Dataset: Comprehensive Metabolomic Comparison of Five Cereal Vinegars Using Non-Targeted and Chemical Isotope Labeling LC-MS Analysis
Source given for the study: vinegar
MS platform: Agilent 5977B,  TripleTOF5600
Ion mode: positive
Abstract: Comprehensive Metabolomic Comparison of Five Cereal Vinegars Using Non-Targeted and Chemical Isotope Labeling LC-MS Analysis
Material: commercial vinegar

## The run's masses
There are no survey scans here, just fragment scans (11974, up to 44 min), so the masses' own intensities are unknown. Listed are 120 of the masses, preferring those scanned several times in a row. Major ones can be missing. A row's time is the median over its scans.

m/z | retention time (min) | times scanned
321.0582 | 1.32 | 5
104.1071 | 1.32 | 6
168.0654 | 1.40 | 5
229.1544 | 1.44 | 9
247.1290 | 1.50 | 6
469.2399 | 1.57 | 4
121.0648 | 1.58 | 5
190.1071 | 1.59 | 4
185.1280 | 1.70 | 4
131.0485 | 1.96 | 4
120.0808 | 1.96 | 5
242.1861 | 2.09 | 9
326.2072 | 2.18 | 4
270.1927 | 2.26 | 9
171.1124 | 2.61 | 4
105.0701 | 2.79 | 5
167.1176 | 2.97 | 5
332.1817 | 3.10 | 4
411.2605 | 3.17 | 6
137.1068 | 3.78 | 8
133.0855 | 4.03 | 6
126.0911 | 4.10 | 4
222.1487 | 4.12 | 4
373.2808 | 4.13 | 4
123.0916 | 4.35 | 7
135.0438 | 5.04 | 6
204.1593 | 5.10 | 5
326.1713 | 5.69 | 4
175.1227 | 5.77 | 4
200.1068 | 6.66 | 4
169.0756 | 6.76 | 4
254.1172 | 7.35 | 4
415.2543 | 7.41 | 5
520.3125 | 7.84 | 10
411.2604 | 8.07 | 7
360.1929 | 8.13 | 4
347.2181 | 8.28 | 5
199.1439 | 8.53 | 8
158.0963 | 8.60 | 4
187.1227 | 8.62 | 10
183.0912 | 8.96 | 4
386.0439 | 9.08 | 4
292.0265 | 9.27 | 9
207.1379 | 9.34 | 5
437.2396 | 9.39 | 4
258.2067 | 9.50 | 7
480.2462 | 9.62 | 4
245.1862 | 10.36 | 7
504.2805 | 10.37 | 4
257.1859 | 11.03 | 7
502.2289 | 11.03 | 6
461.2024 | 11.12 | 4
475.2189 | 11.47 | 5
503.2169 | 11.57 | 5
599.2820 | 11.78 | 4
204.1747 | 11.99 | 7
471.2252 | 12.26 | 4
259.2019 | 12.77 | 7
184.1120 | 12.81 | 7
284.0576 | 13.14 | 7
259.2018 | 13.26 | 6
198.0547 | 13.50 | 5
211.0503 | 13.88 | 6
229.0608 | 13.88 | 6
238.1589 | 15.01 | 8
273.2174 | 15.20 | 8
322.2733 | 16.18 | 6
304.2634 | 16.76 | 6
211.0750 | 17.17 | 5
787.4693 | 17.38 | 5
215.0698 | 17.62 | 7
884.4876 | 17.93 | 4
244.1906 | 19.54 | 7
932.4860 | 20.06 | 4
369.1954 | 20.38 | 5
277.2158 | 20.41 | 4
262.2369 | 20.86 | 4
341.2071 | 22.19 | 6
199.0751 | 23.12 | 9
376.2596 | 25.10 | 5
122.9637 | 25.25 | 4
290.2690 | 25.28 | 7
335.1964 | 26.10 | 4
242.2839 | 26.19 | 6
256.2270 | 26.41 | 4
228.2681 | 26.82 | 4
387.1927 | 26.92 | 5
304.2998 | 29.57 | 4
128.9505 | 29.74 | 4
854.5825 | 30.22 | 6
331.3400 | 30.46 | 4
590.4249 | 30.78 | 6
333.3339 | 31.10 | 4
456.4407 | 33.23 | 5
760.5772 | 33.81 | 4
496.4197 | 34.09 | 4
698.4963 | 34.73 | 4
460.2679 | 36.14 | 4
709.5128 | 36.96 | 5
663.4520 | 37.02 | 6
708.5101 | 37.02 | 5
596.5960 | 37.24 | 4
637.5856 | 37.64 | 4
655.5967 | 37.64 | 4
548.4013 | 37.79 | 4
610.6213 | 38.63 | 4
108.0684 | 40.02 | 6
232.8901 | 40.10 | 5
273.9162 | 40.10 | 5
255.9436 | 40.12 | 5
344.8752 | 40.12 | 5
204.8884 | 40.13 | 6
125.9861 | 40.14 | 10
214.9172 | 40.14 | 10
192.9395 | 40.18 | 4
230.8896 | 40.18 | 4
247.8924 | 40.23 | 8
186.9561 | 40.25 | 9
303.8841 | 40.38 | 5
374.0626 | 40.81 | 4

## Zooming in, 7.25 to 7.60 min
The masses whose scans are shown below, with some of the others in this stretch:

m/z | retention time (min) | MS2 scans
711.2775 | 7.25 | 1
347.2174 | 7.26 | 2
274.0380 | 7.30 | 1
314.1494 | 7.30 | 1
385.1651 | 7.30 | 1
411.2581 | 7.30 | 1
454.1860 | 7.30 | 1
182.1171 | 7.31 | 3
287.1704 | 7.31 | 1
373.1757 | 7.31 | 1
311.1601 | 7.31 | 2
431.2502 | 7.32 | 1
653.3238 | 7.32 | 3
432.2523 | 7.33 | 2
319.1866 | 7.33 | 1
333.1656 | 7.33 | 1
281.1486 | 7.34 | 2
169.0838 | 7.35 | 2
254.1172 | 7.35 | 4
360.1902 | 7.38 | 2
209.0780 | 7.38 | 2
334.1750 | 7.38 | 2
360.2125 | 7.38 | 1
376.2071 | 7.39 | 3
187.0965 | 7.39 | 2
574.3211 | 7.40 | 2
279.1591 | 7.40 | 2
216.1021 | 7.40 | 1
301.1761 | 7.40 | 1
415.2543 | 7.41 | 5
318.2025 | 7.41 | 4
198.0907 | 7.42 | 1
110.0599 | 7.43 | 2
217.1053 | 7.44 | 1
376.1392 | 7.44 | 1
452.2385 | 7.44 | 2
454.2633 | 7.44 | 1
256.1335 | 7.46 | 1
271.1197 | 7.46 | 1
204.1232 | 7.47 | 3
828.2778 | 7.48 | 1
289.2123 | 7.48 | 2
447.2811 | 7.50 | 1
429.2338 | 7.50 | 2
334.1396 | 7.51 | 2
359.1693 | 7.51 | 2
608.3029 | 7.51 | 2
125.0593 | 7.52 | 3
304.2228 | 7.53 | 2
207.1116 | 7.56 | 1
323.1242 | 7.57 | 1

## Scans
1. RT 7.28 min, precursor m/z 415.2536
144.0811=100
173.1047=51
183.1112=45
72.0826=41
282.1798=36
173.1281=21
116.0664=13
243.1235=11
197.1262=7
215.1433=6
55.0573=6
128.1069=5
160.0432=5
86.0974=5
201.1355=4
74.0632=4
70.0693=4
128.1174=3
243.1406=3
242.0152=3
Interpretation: Ion C19H35N4O6+, likely [M+H]+ of C19H34N4O6; structure open. A better scan would help confirm this. Confidence 0.92.
Annotated peaks:
m/z 243.1235 C12H19O5+
m/z 215.1433 C15H19O+
m/z 201.1355 C8H17N4O2+
m/z 173.1281 C8H17N2O2+
m/z 144.0811 C10H10N+
m/z 128.1069 C7H14NO+
m/z 86.0974 C5H12N+

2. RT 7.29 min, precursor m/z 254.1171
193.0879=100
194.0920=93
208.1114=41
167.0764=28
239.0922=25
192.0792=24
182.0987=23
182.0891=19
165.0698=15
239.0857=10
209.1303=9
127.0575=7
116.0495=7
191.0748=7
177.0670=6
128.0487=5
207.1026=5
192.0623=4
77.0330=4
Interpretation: Precursor loses CH2O2 to 208.1114. Low-mass fragments fit 116.0495 C8H6N+.

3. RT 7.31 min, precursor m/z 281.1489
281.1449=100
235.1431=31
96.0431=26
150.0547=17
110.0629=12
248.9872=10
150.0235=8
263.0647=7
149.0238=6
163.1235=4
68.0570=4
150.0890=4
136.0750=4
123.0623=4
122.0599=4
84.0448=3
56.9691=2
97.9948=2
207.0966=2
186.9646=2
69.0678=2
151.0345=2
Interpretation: Precursor loses CH2O2 to 235.1431. Low-mass fragments fit 84.0448 C4H6NO+.

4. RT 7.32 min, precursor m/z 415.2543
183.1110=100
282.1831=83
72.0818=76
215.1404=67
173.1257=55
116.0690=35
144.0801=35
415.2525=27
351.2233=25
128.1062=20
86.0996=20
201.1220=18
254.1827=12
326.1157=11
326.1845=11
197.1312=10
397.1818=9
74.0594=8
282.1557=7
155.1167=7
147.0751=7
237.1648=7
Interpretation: Ion C19H35N4O6+, likely [M+H]+ of C19H34N4O6; structure open. Confidence 0.95.
Annotated peaks:
m/z 415.2525 C19H35N4O6+ precursor
m/z 351.2233 C14H31N4O6+
m/z 215.1404 C10H19N2O3+
m/z 144.0801 C10H10N+
m/z 74.0594 C3H8NO+
m/z 72.0818 C4H10N+
Chance of each structure for C19H34N4O6 [M+H]+:
CC(C)C(N)C(=O)NC(C(=O)NC(C(=O)N1CCCC1C(=O)O)C(C)C)C(C)O (in silico) (10%)
other (90%)

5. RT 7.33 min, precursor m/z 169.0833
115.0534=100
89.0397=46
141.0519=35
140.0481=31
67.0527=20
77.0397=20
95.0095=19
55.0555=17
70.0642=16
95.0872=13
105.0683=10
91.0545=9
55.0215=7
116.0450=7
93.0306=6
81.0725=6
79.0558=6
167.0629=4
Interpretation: Precursor loses C2H4 to 141.0519, CH2O2 + H2O to 105.0683.

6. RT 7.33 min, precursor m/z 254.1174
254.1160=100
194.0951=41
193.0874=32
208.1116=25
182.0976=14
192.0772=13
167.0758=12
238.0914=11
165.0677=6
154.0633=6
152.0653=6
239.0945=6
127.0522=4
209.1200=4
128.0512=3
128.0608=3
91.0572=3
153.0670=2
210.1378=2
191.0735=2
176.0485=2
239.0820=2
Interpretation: Tentative composition C16H16NO2+. The call may need more than this one scan.

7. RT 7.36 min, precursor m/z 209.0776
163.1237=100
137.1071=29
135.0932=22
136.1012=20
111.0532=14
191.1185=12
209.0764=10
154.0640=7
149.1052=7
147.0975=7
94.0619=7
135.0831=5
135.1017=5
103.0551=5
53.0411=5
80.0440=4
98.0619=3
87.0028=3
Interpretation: Composition C9H14NaO4+; not identified further. This ion alone may not settle the call. Much of the strong signal is not assigned to this ion.

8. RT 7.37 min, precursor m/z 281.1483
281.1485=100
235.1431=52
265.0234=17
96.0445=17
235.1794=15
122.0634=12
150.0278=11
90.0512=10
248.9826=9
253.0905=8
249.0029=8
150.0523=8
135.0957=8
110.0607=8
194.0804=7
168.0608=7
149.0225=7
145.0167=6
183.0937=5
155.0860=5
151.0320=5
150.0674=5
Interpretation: Tentative composition C14H21N2O4+. A better scan would help confirm this.

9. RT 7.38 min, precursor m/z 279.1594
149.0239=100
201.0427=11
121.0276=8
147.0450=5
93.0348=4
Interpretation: Ion C16H23O4+, likely [M+H]+ of C16H22O4; structure open. Confidence 0.97. Class: Benzene and substituted derivatives.
Annotated peaks:
m/z 149.0239 C8H5O3+
m/z 147.0450 C9H7O2+
m/z 121.0276 C7H5O2+

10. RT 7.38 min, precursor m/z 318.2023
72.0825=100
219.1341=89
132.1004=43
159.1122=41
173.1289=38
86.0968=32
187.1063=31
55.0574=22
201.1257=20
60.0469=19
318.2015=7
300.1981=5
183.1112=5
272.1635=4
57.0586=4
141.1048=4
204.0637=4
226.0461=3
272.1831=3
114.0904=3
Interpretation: Tentative composition C14H28N3O5+. The call may need more than this one scan. Confidence 0.56.
Annotated peaks:
m/z 318.2015 C14H28N3O5+ precursor
m/z 219.1341 C9H19N2O4+
m/z 201.1257 C12H15N3+•
m/z 173.1289 C8H17N2O2+
m/z 159.1122 C7H15N2O2+
m/z 86.0968 C5H12N+

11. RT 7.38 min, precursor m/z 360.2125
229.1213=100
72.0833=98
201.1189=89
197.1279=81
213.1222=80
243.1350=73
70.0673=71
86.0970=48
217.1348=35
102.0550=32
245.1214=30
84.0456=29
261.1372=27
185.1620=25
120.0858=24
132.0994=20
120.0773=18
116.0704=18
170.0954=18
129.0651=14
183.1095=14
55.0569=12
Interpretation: Tentative composition C16H30N3O6+. The call may need more than this one scan. Confidence 0.59.
Annotated peaks:
m/z 261.1372 C15H19NO3+•
m/z 243.1350 C11H19N2O4+
m/z 217.1348 C13H17N2O+
m/z 213.1222 C10H17N2O3+
m/z 197.1279 C10H17N2O2+
m/z 129.0651 C5H9N2O2+
m/z 120.0773 C3H10N3O2+
m/z 116.0704 C5H10NO2+
m/z 102.0550 C4H8NO2+
m/z 86.0970 C5H12N+
m/z 84.0456 C4H6NO+

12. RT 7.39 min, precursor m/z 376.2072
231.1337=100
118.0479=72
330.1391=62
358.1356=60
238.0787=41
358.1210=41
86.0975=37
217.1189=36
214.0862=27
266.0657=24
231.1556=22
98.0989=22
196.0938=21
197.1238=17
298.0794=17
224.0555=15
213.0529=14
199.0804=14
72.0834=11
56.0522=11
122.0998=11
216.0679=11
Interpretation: Tentative composition C16H30N3O7+.

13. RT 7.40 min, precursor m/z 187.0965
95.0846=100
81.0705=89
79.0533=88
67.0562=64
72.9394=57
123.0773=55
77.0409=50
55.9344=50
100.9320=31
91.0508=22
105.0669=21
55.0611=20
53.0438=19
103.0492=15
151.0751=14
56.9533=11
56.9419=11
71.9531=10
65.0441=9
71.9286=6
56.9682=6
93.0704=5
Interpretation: Composition C9H15O4+; not identified further. This ion alone may not settle the call. Much of the strong signal is not assigned to this ion.

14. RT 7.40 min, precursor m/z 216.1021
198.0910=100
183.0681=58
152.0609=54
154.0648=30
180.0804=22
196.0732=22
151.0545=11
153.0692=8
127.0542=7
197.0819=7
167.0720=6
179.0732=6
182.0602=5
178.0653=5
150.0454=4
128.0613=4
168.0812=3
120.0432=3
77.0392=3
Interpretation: Ion C13H14NO2+, likely [M+H]+ of C13H13NO2; structure open. Confidence 1.00.
Annotated peaks:
m/z 198.0910 C13H12NO+
m/z 183.0681 C12H9NO+•
m/z 182.0602 C12H8NO+
m/z 180.0804 C13H10N+
m/z 154.0648 C11H8N+
m/z 153.0692 C12H9+
m/z 151.0545 C12H7+
m/z 127.0542 C10H7+

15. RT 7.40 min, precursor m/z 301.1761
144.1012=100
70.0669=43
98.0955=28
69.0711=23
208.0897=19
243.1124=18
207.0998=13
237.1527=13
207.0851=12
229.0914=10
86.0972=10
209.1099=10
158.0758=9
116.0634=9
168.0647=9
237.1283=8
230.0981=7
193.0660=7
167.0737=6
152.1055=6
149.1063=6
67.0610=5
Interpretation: Composition C14H25N2O5+; not identified further. This ion alone may not settle the call. Confidence 0.92.
Annotated peaks:
m/z 168.0647 C8H10NO3+
m/z 144.1012 C7H14NO2+
m/z 98.0955 C6H12N+
m/z 86.0972 C5H12N+
m/z 69.0711 C5H9+

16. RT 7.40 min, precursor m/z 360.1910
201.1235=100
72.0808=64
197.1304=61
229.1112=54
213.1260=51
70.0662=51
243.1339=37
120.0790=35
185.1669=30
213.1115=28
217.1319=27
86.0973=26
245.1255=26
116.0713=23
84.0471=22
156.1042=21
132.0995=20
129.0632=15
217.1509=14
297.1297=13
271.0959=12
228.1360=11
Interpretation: Tentatively Phe-Pro-Pro, NC(Cc1ccccc1)C(=O)N1CCCC1C(=O)N1CCCC1C(=O)O or a related isomer (C19H25N3O4, [M+H]+). Confidence 0.50.
Annotated peaks:
m/z 271.0959 C16H15O4+
m/z 243.1339 C11H19N2O4+
m/z 229.1112 C14H15NO2+•
m/z 213.1260 C13H15N3+•
m/z 213.1115 C11H17O4+
m/z 201.1235 C9H17N2O3+
m/z 116.0713 C5H10NO2+
m/z 86.0973 C5H12N+
m/z 72.0808 C4H10N+
m/z 70.0662 C4H8N+

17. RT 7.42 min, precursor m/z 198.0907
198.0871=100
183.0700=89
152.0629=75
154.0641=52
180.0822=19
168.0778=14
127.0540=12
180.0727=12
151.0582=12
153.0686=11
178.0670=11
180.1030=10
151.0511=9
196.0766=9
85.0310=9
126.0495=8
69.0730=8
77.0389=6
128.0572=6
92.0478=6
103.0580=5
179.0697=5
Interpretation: Low-mass fragments fit 127.0540 C10H7+, 77.0389 C6H5+.

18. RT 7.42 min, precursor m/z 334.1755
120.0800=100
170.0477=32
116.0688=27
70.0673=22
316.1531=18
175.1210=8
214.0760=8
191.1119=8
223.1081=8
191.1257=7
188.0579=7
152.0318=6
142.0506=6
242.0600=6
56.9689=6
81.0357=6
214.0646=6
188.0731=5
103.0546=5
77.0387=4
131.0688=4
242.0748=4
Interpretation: Tentative composition C17H24N3O4+. Confidence 0.59.
Annotated peaks:
m/z 223.1081 C11H15N2O3+
m/z 170.0477 C10H6N2O+•
m/z 142.0506 C6H8NO3+
m/z 120.0800 C8H10N+
m/z 103.0546 C8H7+
m/z 77.0387 C6H5+
Chance of each structure for C17H23N3O4 [M+H]+:
Phe-Ala-Pro, CC(NC(=O)C(N)Cc1ccccc1)C(=O)N1CCCC1C(=O)O (38%)
Ala-Phe-Pro, CC(N)C(=O)NC(Cc1ccccc1)C(=O)N1CCCC1C(=O)O (6%)
Phe-Pro-Ala, CC(NC(=O)C1CCCN1C(=O)C(N)Cc1ccccc1)C(=O)O (4%)
other (52%)

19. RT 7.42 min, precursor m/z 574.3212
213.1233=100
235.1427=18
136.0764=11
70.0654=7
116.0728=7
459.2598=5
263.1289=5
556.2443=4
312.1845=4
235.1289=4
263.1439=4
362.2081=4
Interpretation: Ion C29H44N5O7+, likely [M+H]+ of C29H43N5O7; structure open. Confidence 0.96. Class: Polypeptides.
Annotated peaks:
m/z 459.2598 C24H35N4O5+
m/z 263.1439 C19H19O+
m/z 235.1289 C9H19N2O5+
m/z 213.1233 C10H17N2O3+
m/z 136.0764 C8H10NO+
m/z 70.0654 C4H8N+

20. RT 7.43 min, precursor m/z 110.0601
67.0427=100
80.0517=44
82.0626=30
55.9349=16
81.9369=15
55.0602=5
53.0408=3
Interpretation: Tentative composition C6H8NO+. May be an in-source fragment.

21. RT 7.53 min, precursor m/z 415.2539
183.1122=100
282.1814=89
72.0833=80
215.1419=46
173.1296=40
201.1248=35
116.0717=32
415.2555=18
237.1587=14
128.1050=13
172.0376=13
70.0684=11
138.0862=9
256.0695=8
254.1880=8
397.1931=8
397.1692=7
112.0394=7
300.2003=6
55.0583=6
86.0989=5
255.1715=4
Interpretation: Ion C19H35N4O6+, likely [M+H]+ of C19H34N4O6; structure open. Confidence 0.97.
Annotated peaks:
m/z 415.2555 C19H35N4O6+ precursor
m/z 282.1814 C14H24N3O3+
m/z 255.1715 C13H23N2O3+
m/z 237.1587 C13H21N2O2+
m/z 201.1248 C9H17N2O3+
m/z 183.1122 C9H15N2O2+
m/z 173.1296 C8H17N2O2+
m/z 116.0717 C5H10NO2+
m/z 112.0394 C5H6NO2+
Chance of each structure for C19H34N4O6 [M+H]+:
CC(C)C(N)C(=O)NC(C(=O)NC(C(=O)N1CCCC1C(=O)O)C(C)C)C(C)O (in silico) (10%)
other (90%)

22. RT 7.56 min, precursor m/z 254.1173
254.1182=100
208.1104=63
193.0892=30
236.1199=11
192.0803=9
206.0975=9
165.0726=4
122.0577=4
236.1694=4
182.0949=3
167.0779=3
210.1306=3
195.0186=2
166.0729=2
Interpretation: Tentative composition C16H16NO2+. The call may need more than this one scan.

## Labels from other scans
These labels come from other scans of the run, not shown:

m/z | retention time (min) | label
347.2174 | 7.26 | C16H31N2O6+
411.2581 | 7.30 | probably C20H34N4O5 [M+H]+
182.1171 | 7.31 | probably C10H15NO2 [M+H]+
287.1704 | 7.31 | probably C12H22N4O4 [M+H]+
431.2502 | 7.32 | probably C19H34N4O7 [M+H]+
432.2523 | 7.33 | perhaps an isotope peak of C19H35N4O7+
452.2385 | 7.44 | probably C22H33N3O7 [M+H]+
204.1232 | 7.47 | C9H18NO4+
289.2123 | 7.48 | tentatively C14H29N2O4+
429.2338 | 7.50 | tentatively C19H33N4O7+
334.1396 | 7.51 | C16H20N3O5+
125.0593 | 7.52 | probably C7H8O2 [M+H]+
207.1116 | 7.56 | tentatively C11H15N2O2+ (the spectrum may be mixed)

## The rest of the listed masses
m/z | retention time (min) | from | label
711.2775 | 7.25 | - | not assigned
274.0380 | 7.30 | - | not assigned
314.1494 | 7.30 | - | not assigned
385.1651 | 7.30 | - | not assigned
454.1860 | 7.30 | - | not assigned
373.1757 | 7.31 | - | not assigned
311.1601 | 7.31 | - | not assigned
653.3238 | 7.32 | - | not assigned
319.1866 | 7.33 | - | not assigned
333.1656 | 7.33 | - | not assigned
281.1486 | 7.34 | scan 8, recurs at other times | tentatively C14H21N2O4+ (perhaps background, or a peak's tail)
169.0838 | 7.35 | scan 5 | not assigned
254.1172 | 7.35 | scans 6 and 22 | tentatively C16H16NO2+
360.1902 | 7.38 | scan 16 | tentatively Phe-Pro-Pro or an isomer, C19H25N3O4 [M+H]+
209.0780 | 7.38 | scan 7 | probably C9H14NaO4+ (the spectrum may be mixed)
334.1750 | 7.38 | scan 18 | tentatively C17H24N3O4+
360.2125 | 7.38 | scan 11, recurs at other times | tentatively C16H30N3O6+ (perhaps background, or a peak's tail)
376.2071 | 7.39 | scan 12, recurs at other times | tentatively C16H30N3O7+ (perhaps background, or a peak's tail)
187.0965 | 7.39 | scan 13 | probably C9H15O4+ (the spectrum may be mixed)
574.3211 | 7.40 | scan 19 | probably C29H43N5O7 [M+H]+
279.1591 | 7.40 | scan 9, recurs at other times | probably C16H22O4 [M+H]+ (perhaps background, or a peak's tail)
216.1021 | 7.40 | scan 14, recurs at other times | probably C13H13NO2 [M+H]+ (perhaps background, or a peak's tail)
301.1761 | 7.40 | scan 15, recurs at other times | probably C14H25N2O5+ (perhaps background, or a peak's tail)
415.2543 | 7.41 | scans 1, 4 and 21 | probably C19H34N4O6 [M+H]+
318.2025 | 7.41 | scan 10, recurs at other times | tentatively C14H28N3O5+ (perhaps background, or a peak's tail)
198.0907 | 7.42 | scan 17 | not assigned
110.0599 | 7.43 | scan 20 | tentatively C6H8NO+
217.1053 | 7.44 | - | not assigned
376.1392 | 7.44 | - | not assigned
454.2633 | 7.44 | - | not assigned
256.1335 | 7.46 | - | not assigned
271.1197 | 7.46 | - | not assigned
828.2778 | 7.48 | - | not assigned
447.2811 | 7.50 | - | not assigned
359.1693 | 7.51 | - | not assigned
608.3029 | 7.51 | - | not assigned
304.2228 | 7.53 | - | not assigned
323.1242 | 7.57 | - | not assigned